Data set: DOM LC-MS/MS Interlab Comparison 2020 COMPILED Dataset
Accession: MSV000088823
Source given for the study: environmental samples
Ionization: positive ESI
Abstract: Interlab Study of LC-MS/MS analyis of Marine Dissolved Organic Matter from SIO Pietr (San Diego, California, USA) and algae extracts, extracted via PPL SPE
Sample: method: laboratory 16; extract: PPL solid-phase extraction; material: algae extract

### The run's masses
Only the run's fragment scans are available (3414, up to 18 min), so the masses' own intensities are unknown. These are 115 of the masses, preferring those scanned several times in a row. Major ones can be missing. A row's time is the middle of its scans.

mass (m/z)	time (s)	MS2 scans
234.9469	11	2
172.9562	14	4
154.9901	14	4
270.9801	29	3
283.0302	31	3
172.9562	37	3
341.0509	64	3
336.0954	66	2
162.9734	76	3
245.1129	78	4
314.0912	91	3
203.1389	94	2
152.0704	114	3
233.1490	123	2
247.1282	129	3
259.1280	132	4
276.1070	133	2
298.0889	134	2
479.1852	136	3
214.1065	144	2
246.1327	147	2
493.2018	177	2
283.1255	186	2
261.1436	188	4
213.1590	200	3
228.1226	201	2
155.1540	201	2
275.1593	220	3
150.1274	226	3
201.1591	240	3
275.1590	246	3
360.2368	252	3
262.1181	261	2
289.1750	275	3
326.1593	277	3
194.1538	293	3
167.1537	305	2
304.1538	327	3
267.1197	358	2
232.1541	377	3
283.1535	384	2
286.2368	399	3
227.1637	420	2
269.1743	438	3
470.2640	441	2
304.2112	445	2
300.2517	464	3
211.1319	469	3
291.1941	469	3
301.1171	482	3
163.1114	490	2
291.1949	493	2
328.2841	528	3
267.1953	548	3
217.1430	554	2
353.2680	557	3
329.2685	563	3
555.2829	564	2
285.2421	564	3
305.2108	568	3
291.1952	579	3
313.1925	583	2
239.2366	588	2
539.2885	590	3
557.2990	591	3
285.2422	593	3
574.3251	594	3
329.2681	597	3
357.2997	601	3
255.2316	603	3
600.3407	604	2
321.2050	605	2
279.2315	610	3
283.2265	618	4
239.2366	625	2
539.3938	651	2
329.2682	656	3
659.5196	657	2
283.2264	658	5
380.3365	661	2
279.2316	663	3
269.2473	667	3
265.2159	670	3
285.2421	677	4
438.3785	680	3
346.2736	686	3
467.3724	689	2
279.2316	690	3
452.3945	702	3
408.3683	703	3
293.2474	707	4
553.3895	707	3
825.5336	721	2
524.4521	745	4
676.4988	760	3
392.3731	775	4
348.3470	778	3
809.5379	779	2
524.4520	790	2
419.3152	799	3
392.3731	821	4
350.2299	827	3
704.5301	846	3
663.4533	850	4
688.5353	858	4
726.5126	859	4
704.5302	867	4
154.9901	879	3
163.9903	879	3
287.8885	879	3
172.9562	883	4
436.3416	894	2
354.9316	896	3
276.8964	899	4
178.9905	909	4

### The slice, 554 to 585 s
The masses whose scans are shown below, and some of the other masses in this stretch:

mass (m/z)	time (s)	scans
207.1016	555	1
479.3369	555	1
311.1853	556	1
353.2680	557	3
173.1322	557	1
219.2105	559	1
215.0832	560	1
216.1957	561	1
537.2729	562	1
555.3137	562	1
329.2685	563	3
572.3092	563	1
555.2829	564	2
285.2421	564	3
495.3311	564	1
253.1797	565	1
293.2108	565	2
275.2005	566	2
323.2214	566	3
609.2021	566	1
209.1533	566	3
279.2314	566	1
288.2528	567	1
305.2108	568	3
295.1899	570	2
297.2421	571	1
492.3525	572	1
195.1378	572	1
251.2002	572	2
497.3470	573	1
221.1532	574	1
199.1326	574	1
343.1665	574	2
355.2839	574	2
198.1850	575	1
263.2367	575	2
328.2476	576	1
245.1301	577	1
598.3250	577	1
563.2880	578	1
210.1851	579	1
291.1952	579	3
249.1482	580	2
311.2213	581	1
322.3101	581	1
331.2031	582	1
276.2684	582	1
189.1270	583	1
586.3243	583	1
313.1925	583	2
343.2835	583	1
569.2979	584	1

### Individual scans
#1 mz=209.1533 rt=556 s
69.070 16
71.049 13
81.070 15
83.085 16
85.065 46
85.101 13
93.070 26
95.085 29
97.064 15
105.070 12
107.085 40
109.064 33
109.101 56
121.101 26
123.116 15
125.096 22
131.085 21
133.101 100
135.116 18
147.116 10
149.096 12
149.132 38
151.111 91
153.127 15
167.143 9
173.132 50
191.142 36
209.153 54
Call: The ion is C13H21O2+.
Peaks:
  209.153 = C13H21O2+ precursor
  191.142 = C13H19O+ loss of H2O
  173.132 = C13H17+ loss of 2 H2O
  167.143 = C11H19O+ loss of C2H2O
  153.127 = C10H17O+ loss of C3H4O
  151.111 = C10H15O+ loss of C3H6O
  149.132 = C11H17+ loss of C2H4O2
  149.096 = C10H13O+ loss of C3H8O
  147.116 = C11H15+ loss of C2H6O2
  135.116 = C10H15+ loss of C3H6O2
  133.101 = C10H13+ loss of C3H8O2
  131.085 = C10H11+
  125.096 = C8H13O+ loss of C5H8O
  123.116 = C9H15+ loss of C4H6O2
  121.101 = C9H13+ loss of C4H8O2
  109.101 = C8H13+ loss of C5H8O2
  109.064 = C7H9O+ loss of C6H12O
  107.085 = C8H11+ loss of C5H10O2
  105.070 = C8H9+ loss of C5H12O2
  97.064 = C6H9O+ loss of C7H12O
  95.085 = C7H11+ loss of C6H10O2
  93.070 = C7H9+ loss of C6H12O2
  85.101 = C6H13+ loss of C7H8O2
  85.065 = C5H9O+ loss of C8H12O
  83.085 = C6H11+ loss of C7H10O2
  81.070 = C6H9+ loss of C7H12O2
  71.049 = C4H7O+ loss of C9H14O
  69.070 = C5H9+ loss of C8H12O2

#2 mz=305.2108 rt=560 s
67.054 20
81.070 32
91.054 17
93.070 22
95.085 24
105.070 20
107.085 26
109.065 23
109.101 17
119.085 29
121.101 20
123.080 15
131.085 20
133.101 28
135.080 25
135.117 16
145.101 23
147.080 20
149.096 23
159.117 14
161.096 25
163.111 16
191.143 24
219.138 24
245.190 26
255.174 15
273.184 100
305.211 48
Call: The ion is C19H29O3+.
Peaks:
  305.211 = C19H29O3+ precursor
  273.184 = C18H25O2+ loss of CH4O
  255.174 = C18H23O+
  245.190 = C17H25O+ loss of C2H4O2
  219.138 = C14H19O2+ loss of C5H10O
  191.143 = C13H19O+ loss of C6H10O2
  163.111 = C11H15O+ loss of C8H14O2
  161.096 = C11H13O+ loss of C8H16O2
  159.117 = C12H15+ loss of C7H14O3
  149.096 = C10H13O+ loss of C9H16O2
  147.080 = C10H11O+ loss of C9H18O2
  145.101 = C11H13+ loss of C8H16O3
  135.117 = C10H15+ loss of C9H14O3
  135.080 = C9H11O+ loss of C10H18O2
  133.101 = C10H13+ loss of C9H16O3
  131.085 = C10H11+ loss of C9H18O3
  123.080 = C8H11O+ loss of C11H18O2
  121.101 = C9H13+ loss of C10H16O3
  119.085 = C9H11+ loss of C10H18O3
  109.101 = C8H13+ loss of C11H16O3
  109.065 = C7H9O+ loss of C12H20O2
  107.085 = C8H11+ loss of C11H18O3
  105.070 = C8H9+
  95.085 = C7H11+
  93.070 = C7H9+
  91.054 = C7H7+
  81.070 = C6H9+
  67.054 = C5H7+

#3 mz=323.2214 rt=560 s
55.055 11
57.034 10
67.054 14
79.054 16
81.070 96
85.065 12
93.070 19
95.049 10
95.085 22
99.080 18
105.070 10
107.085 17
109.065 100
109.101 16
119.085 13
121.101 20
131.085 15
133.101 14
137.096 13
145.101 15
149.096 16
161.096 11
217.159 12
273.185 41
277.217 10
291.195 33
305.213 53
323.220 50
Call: The ion is C19H31O4+.
Peaks:
  323.220 = C19H31O4+ precursor
  291.195 = C18H27O3+ loss of CH4O
  273.185 = C18H25O2+
  217.159 = C15H21O+ loss of C4H10O3
  161.096 = C11H13O+ loss of C8H18O3
  149.096 = C10H13O+ loss of C9H18O3
  145.101 = C11H13+ loss of C8H18O4
  137.096 = C9H13O+ loss of C10H18O3
  133.101 = C10H13+ loss of C9H18O4
  131.085 = C10H11+ loss of C9H20O4
  121.101 = C9H13+
  119.085 = C9H11+
  109.101 = C8H13+
  109.065 = C7H9O+
  107.085 = C8H11+
  105.070 = C8H9+
  99.080 = C6H11O+
  95.085 = C7H11+
  95.049 = C6H7O+
  93.070 = C7H9+
  85.065 = C5H9O+
  81.070 = C6H9+
  79.054 = C6H7+
  67.054 = C5H7+
  57.034 = C3H5O+
  55.055 = C4H7+

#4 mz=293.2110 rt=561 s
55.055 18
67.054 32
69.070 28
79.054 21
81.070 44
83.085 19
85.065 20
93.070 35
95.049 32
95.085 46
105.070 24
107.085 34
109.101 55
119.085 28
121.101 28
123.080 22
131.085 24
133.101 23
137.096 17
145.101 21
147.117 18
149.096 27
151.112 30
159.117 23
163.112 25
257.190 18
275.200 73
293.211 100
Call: The ion is C18H29O3+. Class: Fatty Acyls. May be an in-source fragment.
Peaks:
  293.211 = C18H29O3+ precursor
  275.200 = C18H27O2+ loss of H2O
  257.190 = C18H25O+ loss of 2 H2O
  163.112 = C11H15O+ loss of C7H14O2
  159.117 = C12H15+ loss of C6H14O3
  151.112 = C10H15O+ loss of C8H14O2
  149.096 = C10H13O+ loss of C8H16O2
  147.117 = C11H15+ loss of C7H14O3
  145.101 = C11H13+ loss of C7H16O3
  137.096 = C9H13O+ loss of C9H16O2
  133.101 = C10H13+ loss of C8H16O3
  131.085 = C10H11+ loss of C8H18O3
  123.080 = C8H11O+ loss of C10H18O2
  121.101 = C9H13+ loss of C9H16O3
  119.085 = C9H11+ loss of C9H18O3
  109.101 = C8H13+ loss of C10H16O3
  107.085 = C8H11+ loss of C10H18O3
  105.070 = C8H9+ loss of C10H20O3
  95.085 = C7H11+ loss of C11H18O3
  95.049 = C6H7O+ loss of C12H22O2
  93.070 = C7H9+
  85.065 = C5H9O+
  83.085 = C6H11+
  81.070 = C6H9+
  79.054 = C6H7+
  69.070 = C5H9+
  67.054 = C5H7+
  55.055 = C4H7+

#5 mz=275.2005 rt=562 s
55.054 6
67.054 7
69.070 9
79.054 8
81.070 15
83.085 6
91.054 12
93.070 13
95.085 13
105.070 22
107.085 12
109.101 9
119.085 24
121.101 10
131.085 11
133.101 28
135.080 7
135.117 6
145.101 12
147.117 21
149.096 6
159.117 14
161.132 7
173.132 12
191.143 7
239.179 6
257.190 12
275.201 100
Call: The ion is C18H27O2+. Class: Fatty Acyls.
Peaks:
  275.201 = C18H27O2+ precursor
  257.190 = C18H25O+ loss of H2O
  239.179 = C18H23+ loss of 2 H2O
  191.143 = C13H19O+ loss of C5H8O
  173.132 = C13H17+ loss of C5H10O2
  161.132 = C12H17+ loss of C6H10O2
  159.117 = C12H15+ loss of C6H12O2
  149.096 = C10H13O+ loss of C8H14O
  147.117 = C11H15+ loss of C7H12O2
  145.101 = C11H13+ loss of C7H14O2
  135.117 = C10H15+ loss of C8H12O2
  135.080 = C9H11O+ loss of C9H16O
  133.101 = C10H13+ loss of C8H14O2
  131.085 = C10H11+ loss of C8H16O2
  121.101 = C9H13+ loss of C9H14O2
  119.085 = C9H11+ loss of C9H16O2
  109.101 = C8H13+ loss of C10H14O2
  107.085 = C8H11+ loss of C10H16O2
  105.070 = C8H9+ loss of C10H18O2
  95.085 = C7H11+ loss of C11H16O2
  93.070 = C7H9+ loss of C11H18O2
  91.054 = C7H7+ loss of C11H20O2
  83.085 = C6H11+ loss of C12H16O2
  81.070 = C6H9+ loss of C12H18O2
  79.054 = C6H7+ loss of C12H20O2
  69.070 = C5H9+
  67.054 = C5H7+
  55.054 = C4H7+

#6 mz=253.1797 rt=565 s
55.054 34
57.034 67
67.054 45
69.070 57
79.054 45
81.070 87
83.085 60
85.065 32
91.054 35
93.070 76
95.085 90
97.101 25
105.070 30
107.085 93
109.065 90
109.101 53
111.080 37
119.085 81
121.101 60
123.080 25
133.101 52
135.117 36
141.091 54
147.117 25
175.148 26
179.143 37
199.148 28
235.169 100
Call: The ion is C15H25O3+.
Peaks:
  235.169 = C15H23O2+ loss of H2O
  199.148 = C15H19+ loss of 3 H2O
  179.143 = C12H19O+ loss of C3H6O2
  175.148 = C13H19+ loss of C2H6O3
  147.117 = C11H15+ loss of C4H10O3
  141.091 = C8H13O2+ loss of C7H12O
  135.117 = C10H15+ loss of C5H10O3
  133.101 = C10H13+ loss of C5H12O3
  123.080 = C8H11O+ loss of C7H14O2
  121.101 = C9H13+ loss of C6H12O3
  119.085 = C9H11+ loss of C6H14O3
  111.080 = C7H11O+ loss of C8H14O2
  109.101 = C8H13+ loss of C7H12O3
  109.065 = C7H9O+ loss of C8H16O2
  107.085 = C8H11+ loss of C7H14O3
  105.070 = C8H9+ loss of C7H16O3
  97.101 = C7H13+ loss of C8H12O3
  95.085 = C7H11+ loss of C8H14O3
  93.070 = C7H9+ loss of C8H16O3
  91.054 = C7H7+ loss of C8H18O3
  85.065 = C5H9O+ loss of C10H16O2
  83.085 = C6H11+ loss of C9H14O3
  81.070 = C6H9+ loss of C9H16O3
  79.054 = C6H7+ loss of C9H18O3
  69.070 = C5H9+ loss of C10H16O3
  67.054 = C5H7+ loss of C10H18O3
  57.034 = C3H5O+ loss of C12H20O2
  55.054 = C4H7+ loss of C11H18O3

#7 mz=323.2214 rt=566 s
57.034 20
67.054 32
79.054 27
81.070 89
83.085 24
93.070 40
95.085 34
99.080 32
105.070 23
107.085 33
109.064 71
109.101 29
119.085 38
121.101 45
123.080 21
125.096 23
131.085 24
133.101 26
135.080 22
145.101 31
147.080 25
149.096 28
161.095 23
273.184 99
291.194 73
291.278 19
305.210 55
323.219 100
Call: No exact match. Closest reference: FA 18:3;O2 ([M+H-H2O]+ 293.2111), shifted by +30.0106 (+CH2O). (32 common, 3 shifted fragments) Ion formula C19H31O4+. The link is tentative.
Peaks:
  323.219 = C19H31O4+ precursor
  305.210 = C19H29O3+ loss of H2O
  161.095 = C11H13O+ loss of C8H18O3
  149.096 = C10H13O+ loss of C9H18O3
  147.080 = C10H11O+ loss of C9H20O3
  145.101 = C11H13+ loss of C8H18O4
  135.080 = C9H11O+ loss of C10H20O3
  133.101 = C10H13+ loss of C9H18O4
  131.085 = C10H11+ loss of C9H20O4
  125.096 = C8H13O+ loss of C11H18O3
  123.080 = C8H11O+
  121.101 = C9H13+
  119.085 = C9H11+
  109.101 = C8H13+
  109.064 = C7H9O+
  107.085 = C8H11+
  105.070 = C8H9+
  99.080 = C6H11O+
  95.085 = C7H11+
  93.070 = C7H9+
  83.085 = C6H11+
  81.070 = C6H9+
  79.054 = C6H7+
  67.054 = C5H7+
  57.034 = C3H5O+

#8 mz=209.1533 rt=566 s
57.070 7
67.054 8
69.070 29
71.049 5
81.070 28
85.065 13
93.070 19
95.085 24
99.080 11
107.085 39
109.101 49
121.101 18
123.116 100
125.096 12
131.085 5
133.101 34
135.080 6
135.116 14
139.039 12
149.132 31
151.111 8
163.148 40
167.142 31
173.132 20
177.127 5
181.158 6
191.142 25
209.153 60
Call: The ion is C13H21O2+.
Peaks:
  209.153 = C13H21O2+ precursor
  191.142 = C13H19O+ loss of H2O
  181.158 = C12H21O+ loss of CO
  177.127 = C12H17O+ loss of CH4O
  173.132 = C13H17+ loss of 2 H2O
  167.142 = C11H19O+ loss of C2H2O
  163.148 = C12H19+ loss of CH2O2
  151.111 = C10H15O+ loss of C3H6O
  149.132 = C11H17+ loss of C2H4O2
  135.116 = C10H15+ loss of C3H6O2
  135.080 = C9H11O+ loss of C4H10O
  133.101 = C10H13+ loss of C3H8O2
  131.085 = C10H11+
  125.096 = C8H13O+ loss of C5H8O
  123.116 = C9H15+ loss of C4H6O2
  121.101 = C9H13+ loss of C4H8O2
  109.101 = C8H13+ loss of C5H8O2
  107.085 = C8H11+ loss of C5H10O2
  99.080 = C6H11O+ loss of C7H10O
  95.085 = C7H11+ loss of C6H10O2
  93.070 = C7H9+ loss of C6H12O2
  85.065 = C5H9O+ loss of C8H12O
  81.070 = C6H9+ loss of C7H12O2
  71.049 = C4H7O+ loss of C9H14O
  69.070 = C5H9+ loss of C8H12O2
  67.054 = C5H7+ loss of C8H14O2
  57.070 = C4H9+ loss of C9H12O2

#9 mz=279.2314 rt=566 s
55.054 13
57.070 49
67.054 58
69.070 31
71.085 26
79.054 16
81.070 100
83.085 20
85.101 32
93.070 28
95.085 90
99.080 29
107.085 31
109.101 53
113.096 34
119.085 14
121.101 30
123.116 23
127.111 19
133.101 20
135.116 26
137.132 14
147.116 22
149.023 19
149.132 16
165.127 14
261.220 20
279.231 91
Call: The ion is C18H31O2+. Class: Fatty Acyls.
Peaks:
  279.231 = C18H31O2+ precursor
  261.220 = C18H29O+ loss of H2O
  165.127 = C11H17O+ loss of C7H14O
  149.132 = C11H17+ loss of C7H14O2
  147.116 = C11H15+ loss of C7H16O2
  137.132 = C10H17+ loss of C8H14O2
  135.116 = C10H15+ loss of C8H16O2
  133.101 = C10H13+ loss of C8H18O2
  127.111 = C8H15O+ loss of C10H16O
  123.116 = C9H15+ loss of C9H16O2
  121.101 = C9H13+ loss of C9H18O2
  119.085 = C9H11+ loss of C9H20O2
  113.096 = C7H13O+ loss of C11H18O
  109.101 = C8H13+ loss of C10H18O2
  107.085 = C8H11+ loss of C10H20O2
  99.080 = C6H11O+ loss of C12H20O
  95.085 = C7H11+ loss of C11H20O2
  93.070 = C7H9+ loss of C11H22O2
  85.101 = C6H13+ loss of C12H18O2
  83.085 = C6H11+ loss of C12H20O2
  81.070 = C6H9+ loss of C12H22O2
  79.054 = C6H7+
  71.085 = C5H11+
  69.070 = C5H9+
  67.054 = C5H7+
  57.070 = C4H9+
  55.054 = C4H7+

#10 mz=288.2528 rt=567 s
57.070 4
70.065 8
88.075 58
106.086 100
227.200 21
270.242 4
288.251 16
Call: Putatively Lauryl diethanolamide (C16H33NO3, [M+H]+): CCCCCCCCCCCC(=O)N(CCO)CCO The spectrum does not place double bonds or branches. Class: Lipids and lipid-like molecules > Fatty Acyls.
Peaks:
  288.251 = C16H34NO3+ precursor
  270.242 = C16H32NO2+ loss of H2O
  227.200 = C14H27O2+ loss of C2H7NO
  106.086 = C4H12NO2+ loss of C12H22O
  88.075 = C4H10NO+
  70.065 = C4H8N+
  57.070 = C4H9+

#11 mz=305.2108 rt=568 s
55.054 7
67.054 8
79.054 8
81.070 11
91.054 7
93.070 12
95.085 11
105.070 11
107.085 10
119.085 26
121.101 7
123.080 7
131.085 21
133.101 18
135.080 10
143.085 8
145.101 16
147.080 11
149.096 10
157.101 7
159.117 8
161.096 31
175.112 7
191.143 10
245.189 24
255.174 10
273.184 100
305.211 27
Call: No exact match. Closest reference: Butaprost, CCCC1(C(O)CC=CC2C(O)CC(=O)C2CCCCCCC(=O)OC)CCC1 ([M+H-2H2O]+ 373.2737), shifted by -68.0626 (-C5H8). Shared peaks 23, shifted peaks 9. Ion formula C19H29O3+. Treat the relationship as a lead only.
Peaks:
  305.211 = C19H29O3+ precursor
  273.184 = C18H25O2+ loss of CH4O
  255.174 = C18H23O+
  245.189 = C17H25O+ loss of C2H4O2
  175.112 = C12H15O+ loss of C7H14O2
  161.096 = C11H13O+ loss of C8H16O2
  159.117 = C12H15+ loss of C7H14O3
  157.101 = C12H13+ loss of C7H16O3
  145.101 = C11H13+ loss of C8H16O3
  143.085 = C11H11+ loss of C8H18O3
  133.101 = C10H13+ loss of C9H16O3
  131.085 = C10H11+ loss of C9H18O3
  121.101 = C9H13+ loss of C10H16O3
  119.085 = C9H11+ loss of C10H18O3
  107.085 = C8H11+ loss of C11H18O3
  105.070 = C8H9+
  95.085 = C7H11+
  93.070 = C7H9+
  91.054 = C7H7+
  81.070 = C6H9+
  79.054 = C6H7+
  67.054 = C5H7+
  55.054 = C4H7+

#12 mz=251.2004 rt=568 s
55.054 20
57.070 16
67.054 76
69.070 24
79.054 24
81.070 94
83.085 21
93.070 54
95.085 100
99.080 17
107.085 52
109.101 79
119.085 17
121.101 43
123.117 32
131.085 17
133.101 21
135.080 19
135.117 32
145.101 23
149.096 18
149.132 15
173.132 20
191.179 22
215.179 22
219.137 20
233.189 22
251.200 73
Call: The ion is C16H27O2+. Class: Fatty Acyls.
Peaks:
  251.200 = C16H27O2+ precursor
  233.189 = C16H25O+ loss of H2O
  215.179 = C16H23+ loss of 2 H2O
  191.179 = C14H23+ loss of C2H4O2
  173.132 = C13H17+
  149.132 = C11H17+ loss of C5H10O2
  149.096 = C10H13O+ loss of C6H14O
  135.117 = C10H15+ loss of C6H12O2
  135.080 = C9H11O+ loss of C7H16O
  133.101 = C10H13+ loss of C6H14O2
  131.085 = C10H11+
  123.117 = C9H15+ loss of C7H12O2
  121.101 = C9H13+ loss of C7H14O2
  119.085 = C9H11+ loss of C7H16O2
  109.101 = C8H13+ loss of C8H14O2
  107.085 = C8H11+ loss of C8H16O2
  99.080 = C6H11O+ loss of C10H16O
  95.085 = C7H11+ loss of C9H16O2
  93.070 = C7H9+ loss of C9H18O2
  83.085 = C6H11+ loss of C10H16O2
  81.070 = C6H9+ loss of C10H18O2
  79.054 = C6H7+ loss of C10H20O2
  69.070 = C5H9+ loss of C11H18O2
  67.054 = C5H7+ loss of C11H20O2
  57.070 = C4H9+ loss of C12H18O2
  55.054 = C4H7+ loss of C12H20O2

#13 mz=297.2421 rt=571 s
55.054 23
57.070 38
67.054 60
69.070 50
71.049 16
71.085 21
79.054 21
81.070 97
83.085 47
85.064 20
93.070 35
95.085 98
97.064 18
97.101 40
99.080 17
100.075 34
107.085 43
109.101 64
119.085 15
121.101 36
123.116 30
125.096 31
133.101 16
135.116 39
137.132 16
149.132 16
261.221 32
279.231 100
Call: A weak lead: FA 18:1;O2, C18H34O4, [M+H-H2O]+.
Peaks:
  279.231 = C18H31O2+ loss of H2O
  261.221 = C18H29O+ loss of 2 H2O
  149.132 = C11H17+ loss of C7H16O3
  137.132 = C10H17+ loss of C8H16O3
  135.116 = C10H15+ loss of C8H18O3
  133.101 = C10H13+
  125.096 = C8H13O+ loss of C10H20O2
  123.116 = C9H15+ loss of C9H18O3
  121.101 = C9H13+ loss of C9H20O3
  119.085 = C9H11+
  109.101 = C8H13+ loss of C10H20O3
  107.085 = C8H11+ loss of C10H22O3
  99.080 = C6H11O+ loss of C12H22O2
  97.101 = C7H13+
  97.064 = C6H9O+
  95.085 = C7H11+
  93.070 = C7H9+
  85.064 = C5H9O+
  83.085 = C6H11+
  81.070 = C6H9+
  79.054 = C6H7+
  71.085 = C5H11+
  71.049 = C4H7O+
  69.070 = C5H9+
  67.054 = C5H7+
  57.070 = C4H9+
  55.054 = C4H7+

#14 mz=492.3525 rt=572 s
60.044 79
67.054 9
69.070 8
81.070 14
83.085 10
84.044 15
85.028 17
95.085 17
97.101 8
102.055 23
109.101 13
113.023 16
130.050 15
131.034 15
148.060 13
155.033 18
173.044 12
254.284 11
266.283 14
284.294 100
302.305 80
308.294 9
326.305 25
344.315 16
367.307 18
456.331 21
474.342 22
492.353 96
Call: Likely formula C25H49NO8 ([M+H]+, ion C25H50NO8+).
Peaks:
  492.353 = C25H50NO8+ precursor
  474.342 = C25H48NO7+ loss of H2O
  456.331 = C25H46NO6+ loss of 2 H2O
  344.315 = C20H42NO3+ loss of C5H8O5
  326.305 = C20H40NO2+ loss of C5H10O6
  308.294 = C20H38NO+ loss of C5H12O7
  302.305 = C18H40NO2+ loss of C7H10O6
  284.294 = C18H38NO+
  266.283 = C18H36N+
  254.284 = C17H36N+
  173.044 = C7H9O5+
  155.033 = C7H7O4+
  148.060 = C5H10NO4+
  131.034 = C5H7O4+
  130.050 = C5H8NO3+
  113.023 = C5H5O3+
  109.101 = C8H13+
  102.055 = C4H8NO2+
  97.101 = C7H13+
  95.085 = C7H11+
  85.028 = C4H5O2+
  84.044 = C4H6NO+
  83.085 = C6H11+
  81.070 = C6H9+
  69.070 = C5H9+
  67.054 = C5H7+
  60.044 = C2H6NO+

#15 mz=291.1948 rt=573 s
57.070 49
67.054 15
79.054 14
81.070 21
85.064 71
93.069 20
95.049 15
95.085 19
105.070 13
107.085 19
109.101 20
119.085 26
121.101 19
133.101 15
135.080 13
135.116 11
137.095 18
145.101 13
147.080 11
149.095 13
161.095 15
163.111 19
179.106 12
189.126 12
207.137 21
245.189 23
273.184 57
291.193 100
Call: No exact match. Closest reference: FA 18:4 ([M+H]+ 277.2162), shifted by +13.9793 (+O -H2). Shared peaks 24, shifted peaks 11. Formula C18H26O3, [M+H]+. The formula is firmer than the structure.
Peaks:
  291.193 = C18H27O3+ precursor
  273.184 = C18H25O2+ loss of H2O
  207.137 = C13H19O2+ loss of C5H8O
  189.126 = C13H17O+ loss of C5H10O2
  179.106 = C11H15O2+ loss of C7H12O
  163.111 = C11H15O+ loss of C7H12O2
  161.095 = C11H13O+ loss of C7H14O2
  149.095 = C10H13O+ loss of C8H14O2
  147.080 = C10H11O+ loss of C8H16O2
  145.101 = C11H13+ loss of C7H14O3
  137.095 = C9H13O+ loss of C9H14O2
  135.116 = C10H15+ loss of C8H12O3
  135.080 = C9H11O+ loss of C9H16O2
  133.101 = C10H13+ loss of C8H14O3
  121.101 = C9H13+ loss of C9H14O3
  119.085 = C9H11+ loss of C9H16O3
  109.101 = C8H13+ loss of C10H14O3
  107.085 = C8H11+ loss of C10H16O3
  105.070 = C8H9+ loss of C10H18O3
  95.085 = C7H11+ loss of C11H16O3
  95.049 = C6H7O+ loss of C12H20O2
  93.069 = C7H9+ loss of C11H18O3
  85.064 = C5H9O+
  81.070 = C6H9+
  79.054 = C6H7+
  67.054 = C5H7+
  57.070 = C4H9+

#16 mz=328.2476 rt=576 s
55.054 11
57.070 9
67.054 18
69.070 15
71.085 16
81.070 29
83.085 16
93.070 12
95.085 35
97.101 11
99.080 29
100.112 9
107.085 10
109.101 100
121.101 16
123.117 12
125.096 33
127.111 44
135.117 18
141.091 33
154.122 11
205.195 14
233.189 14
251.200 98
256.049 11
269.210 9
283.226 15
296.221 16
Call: The ion is C18H34NO4+.
Peaks:
  296.221 = C17H30NO3+ loss of CH4O
  283.226 = C17H31O3+ loss of CH3NO
  269.210 = C16H29O3+ loss of C2H5NO
  251.200 = C16H27O2+ loss of C2H7NO2
  233.189 = C16H25O+
  205.195 = C15H25+ loss of C3H9NO4
  154.122 = C9H16NO+ loss of C9H18O3
  141.091 = C8H13O2+ loss of C10H21NO2
  135.117 = C10H15+ loss of C8H19NO4
  127.111 = C8H15O+
  125.096 = C8H13O+
  123.117 = C9H15+
  121.101 = C9H13+
  109.101 = C8H13+
  107.085 = C8H11+
  99.080 = C6H11O+
  97.101 = C7H13+
  95.085 = C7H11+
  93.070 = C7H9+
  83.085 = C6H11+
  81.070 = C6H9+
  71.085 = C5H11+
  69.070 = C5H9+
  67.054 = C5H7+
  57.070 = C4H9+
  55.054 = C4H7+

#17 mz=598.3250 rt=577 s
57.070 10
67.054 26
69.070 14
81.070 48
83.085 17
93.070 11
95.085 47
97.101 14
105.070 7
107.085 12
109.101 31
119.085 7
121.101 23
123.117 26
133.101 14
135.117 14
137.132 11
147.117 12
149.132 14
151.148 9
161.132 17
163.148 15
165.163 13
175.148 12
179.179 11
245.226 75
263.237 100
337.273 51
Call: A weak lead: SQMG 18:2, C27H48O11S, [M+NH4]+.
Peaks:
  337.273 = C21H37O3+
  263.237 = C18H31O+
  245.226 = C18H29+
  179.179 = C13H23+
  175.148 = C13H19+
  165.163 = C12H21+
  163.148 = C12H19+
  161.132 = C12H17+
  151.148 = C11H19+
  149.132 = C11H17+
  147.117 = C11H15+
  137.132 = C10H17+
  135.117 = C10H15+
  133.101 = C10H13+
  123.117 = C9H15+
  121.101 = C9H13+
  119.085 = C9H11+
  109.101 = C8H13+
  107.085 = C8H11+
  105.070 = C8H9+
  97.101 = C7H13+
  95.085 = C7H11+
  93.070 = C7H9+
  83.085 = C6H11+
  81.070 = C6H9+
  69.070 = C5H9+
  67.054 = C5H7+
  57.070 = C4H9+

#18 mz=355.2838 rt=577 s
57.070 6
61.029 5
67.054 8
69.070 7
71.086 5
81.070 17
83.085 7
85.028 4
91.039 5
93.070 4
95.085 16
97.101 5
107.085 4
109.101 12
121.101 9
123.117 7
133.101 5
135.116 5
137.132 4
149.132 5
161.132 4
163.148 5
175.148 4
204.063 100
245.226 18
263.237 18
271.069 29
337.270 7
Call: Likely formula C21H38O4 ([M+H]+, ion C21H39O4+). Some main peaks are unassigned, so the spectrum may be mixed.

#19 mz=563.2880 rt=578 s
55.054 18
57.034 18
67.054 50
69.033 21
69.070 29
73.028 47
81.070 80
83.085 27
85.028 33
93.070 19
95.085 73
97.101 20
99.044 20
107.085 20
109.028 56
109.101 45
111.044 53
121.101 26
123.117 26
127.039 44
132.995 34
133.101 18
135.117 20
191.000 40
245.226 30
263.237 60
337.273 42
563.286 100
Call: Appears at about the same time as scan 17, and the two masses fit one molecule, C27H48O11S, as [M+NH4]+ there and [M+H-H2O]+ here. Going by this scan only: Tentative formulas, best first: C27H47O10S+, score 0.74. Assuming C27H47O10S+: assigned product ions: 337.273 C21H37O3+, 263.237 C18H31O+, 245.226 C18H29+, 191.000 C6H7O5S+, 135.117 C10H15+, 133.101 C10H13+, 132.995 C4H5O3S+, 127.039 C6H7O3+, 123.117 C9H15+, 121.101 C9H13+, 111.044 C6H7O2+, 109.101 C8H13+, 109.028 C6H5O2+, 107.085 C8H11+, 99.044 C5H7O2+, 97.101 C7H13+, 95.085 C7H11+, 93.070 C7H9+, 85.028 C4H5O2+, 83.085 C6H11+, 81.070 C6H9+, 73.028 C3H5O2+, 69.070 C5H9+, 69.033 C4H5O+, 67.054 C5H7+, 57.034 C3H5O+, 55.054 C4H7+. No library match.

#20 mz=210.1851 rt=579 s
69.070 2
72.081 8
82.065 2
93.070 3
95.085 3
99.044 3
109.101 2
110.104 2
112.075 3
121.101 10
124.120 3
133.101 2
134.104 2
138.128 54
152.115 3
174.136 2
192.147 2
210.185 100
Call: The ion is C13H24NO+.
Peaks:
  210.185 = C13H24NO+ precursor
  138.128 = C9H16N+ loss of C4H8O
  121.101 = C9H13+ loss of C4H11NO
  112.075 = C6H10NO+ loss of C7H14
  95.085 = C7H11+ loss of C6H13NO
  93.070 = C7H9+ loss of C6H15NO
  72.081 = C4H10N+ loss of C9H14O
  69.070 = C5H9+ loss of C8H15NO

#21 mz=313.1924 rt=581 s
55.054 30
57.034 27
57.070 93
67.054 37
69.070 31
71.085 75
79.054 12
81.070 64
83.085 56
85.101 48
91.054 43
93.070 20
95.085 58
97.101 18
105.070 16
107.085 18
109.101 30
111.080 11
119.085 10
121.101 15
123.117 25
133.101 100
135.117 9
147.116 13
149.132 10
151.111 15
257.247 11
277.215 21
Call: Precursor loses HCl to 277.215. Fragments with one fitting formula: 151.111 C10H15O+, 149.132 C11H17+, 147.116 C11H15+, 135.117 C10H15+, 133.101 C10H13+, 123.117 C9H15+, 121.101 C9H13+, 119.085 C9H11+, 111.080 C7H11O+, 109.101 C8H13+, 107.085 C8H11+, 105.070 C8H9+, 97.101 C7H13+, 95.085 C7H11+, 93.070 C7H9+, 91.054 C7H7+, 85.101 C6H13+, 83.085 C6H11+, 81.070 C6H9+, 79.054 C6H7+, 71.085 C5H11+, 69.070 C5H9+, 67.054 C5H7+, 57.070 C4H9+, 57.034 C3H5O+, 55.054 C4H7+. Possible markers: 91.054 (benzyl or tropylium). Tentative formulas, best first: C17H30O3P+, score 0.34. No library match.

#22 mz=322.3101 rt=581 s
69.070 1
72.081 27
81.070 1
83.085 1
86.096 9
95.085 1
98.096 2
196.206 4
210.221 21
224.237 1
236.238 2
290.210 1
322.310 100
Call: The ion is C21H40NO+.
Peaks:
  322.310 = C21H40NO+ precursor
  236.238 = C16H30N+ loss of C5H10O
  210.221 = C14H28N+ loss of C7H12O
  196.206 = C13H26N+ loss of C8H14O
  98.096 = C6H12N+
  95.085 = C7H11+
  86.096 = C5H12N+
  72.081 = C4H10N+
  69.070 = C5H9+

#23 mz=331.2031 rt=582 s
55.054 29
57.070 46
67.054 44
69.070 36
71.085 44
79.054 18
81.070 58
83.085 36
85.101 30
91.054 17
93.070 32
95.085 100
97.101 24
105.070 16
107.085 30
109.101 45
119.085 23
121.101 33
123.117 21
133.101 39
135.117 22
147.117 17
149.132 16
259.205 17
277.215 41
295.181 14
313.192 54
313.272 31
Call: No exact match. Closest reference: FA 18:2;O ([M+H]+ 297.2424), shifted by +33.9610 (+Cl -H). (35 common, 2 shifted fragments) Formula C18H31ClO3, [M+H]+. Reads as a chlorinated form. The link is tentative.
Peaks:
  313.192 = C18H30ClO2+ loss of H2O
  295.181 = C18H28ClO+ loss of 2 H2O
  149.132 = C11H17+ loss of C7H15ClO3
  147.117 = C11H15+
  135.117 = C10H15+ loss of C8H17ClO3
  133.101 = C10H13+
  123.117 = C9H15+
  121.101 = C9H13+
  119.085 = C9H11+
  109.101 = C8H13+
  107.085 = C8H11+
  105.070 = C8H9+
  97.101 = C7H13+
  95.085 = C7H11+
  93.070 = C7H9+
  91.054 = C7H7+
  85.101 = C6H13+
  83.085 = C6H11+
  81.070 = C6H9+
  79.054 = C6H7+
  71.085 = C5H11+
  69.070 = C5H9+
  67.054 = C5H7+
  57.070 = C4H9+
  55.054 = C4H7+

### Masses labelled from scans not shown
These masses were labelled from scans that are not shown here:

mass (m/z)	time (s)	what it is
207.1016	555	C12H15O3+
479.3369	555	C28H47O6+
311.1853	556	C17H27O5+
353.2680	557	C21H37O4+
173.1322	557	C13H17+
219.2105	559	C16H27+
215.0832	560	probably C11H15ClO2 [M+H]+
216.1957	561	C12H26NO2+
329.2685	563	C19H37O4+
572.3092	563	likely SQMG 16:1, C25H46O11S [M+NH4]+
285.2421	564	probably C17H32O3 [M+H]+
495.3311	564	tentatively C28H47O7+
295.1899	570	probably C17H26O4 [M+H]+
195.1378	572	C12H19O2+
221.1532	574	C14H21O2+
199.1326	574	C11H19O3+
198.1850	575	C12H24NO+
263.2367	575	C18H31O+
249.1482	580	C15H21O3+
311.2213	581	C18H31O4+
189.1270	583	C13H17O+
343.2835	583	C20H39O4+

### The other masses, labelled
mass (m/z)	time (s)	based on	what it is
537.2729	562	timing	probably [M+H-H2O]+ of the molecule that gives 572.3092 (likely SQMG 16:1)
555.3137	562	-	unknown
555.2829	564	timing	probably [M+H]+ of the molecule that gives 572.3092 (likely SQMG 16:1)
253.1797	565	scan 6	C15H25O3+
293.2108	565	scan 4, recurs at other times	C18H29O3+ (perhaps background, or a peak's tail)
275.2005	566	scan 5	C18H27O2+
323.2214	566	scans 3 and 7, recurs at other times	C19H31O4+ (perhaps background, or a peak's tail)
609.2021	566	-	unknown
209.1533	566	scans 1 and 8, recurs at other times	C13H21O2+ (perhaps background, or a peak's tail)
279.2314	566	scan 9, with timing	probably [M+H-2H2O]+ of the molecule that gives 297.2421 (tentatively FA 18:1;O2)
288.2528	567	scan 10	putatively Lauryl diethanolamide or an isomer, C16H33NO3 [M+H]+, usually a lab contaminant
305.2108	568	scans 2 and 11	C19H29O3+
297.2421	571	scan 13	tentatively FA 18:1;O2, C18H34O4 [M+H-H2O]+
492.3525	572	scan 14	probably C25H49NO8 [M+H]+
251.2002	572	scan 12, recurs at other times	C16H27O2+ (perhaps background, or a peak's tail)
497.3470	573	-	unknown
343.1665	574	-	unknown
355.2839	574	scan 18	probably C21H38O4 [M+H]+ (the spectrum may be mixed)
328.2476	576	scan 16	C18H34NO4+
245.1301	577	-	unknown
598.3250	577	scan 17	tentatively SQMG 18:2, C27H48O11S [M+NH4]+
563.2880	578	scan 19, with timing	probably [M+H-H2O]+ of the molecule that gives 598.3250 (tentatively SQMG 18:2)
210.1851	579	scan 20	C13H24NO+
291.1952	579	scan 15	probably C18H26O3 [M+H]+
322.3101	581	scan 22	C21H40NO+
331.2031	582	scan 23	probably C18H31ClO3 [M+H]+
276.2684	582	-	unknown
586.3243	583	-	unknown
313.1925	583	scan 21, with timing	probably [M+H-H2O]+ of the molecule that gives 331.2031 (C18H31ClO3)
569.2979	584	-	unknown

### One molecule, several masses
- At 563 s, 3 masses probably come from one molecule, likely SQMG 16:1 (C25H46O11S): 572.3092 [M+NH4]+, 555.2829 [M+H]+ and 537.2729 [M+H-H2O]+.
- At 571 s, 2 masses probably come from one molecule, tentatively FA 18:1;O2 (C18H34O4): 297.2421 [M+H-H2O]+ and 279.2314 [M+H-2H2O]+.
- At 577 s, 2 masses probably come from one molecule, tentatively SQMG 18:2 (C27H48O11S): 598.3250 [M+NH4]+ and 563.2880 [M+H-H2O]+.
- At 582 s, 2 masses probably come from one molecule, C18H31ClO3: 331.2031 [M+H]+ and 313.1925 [M+H-H2O]+.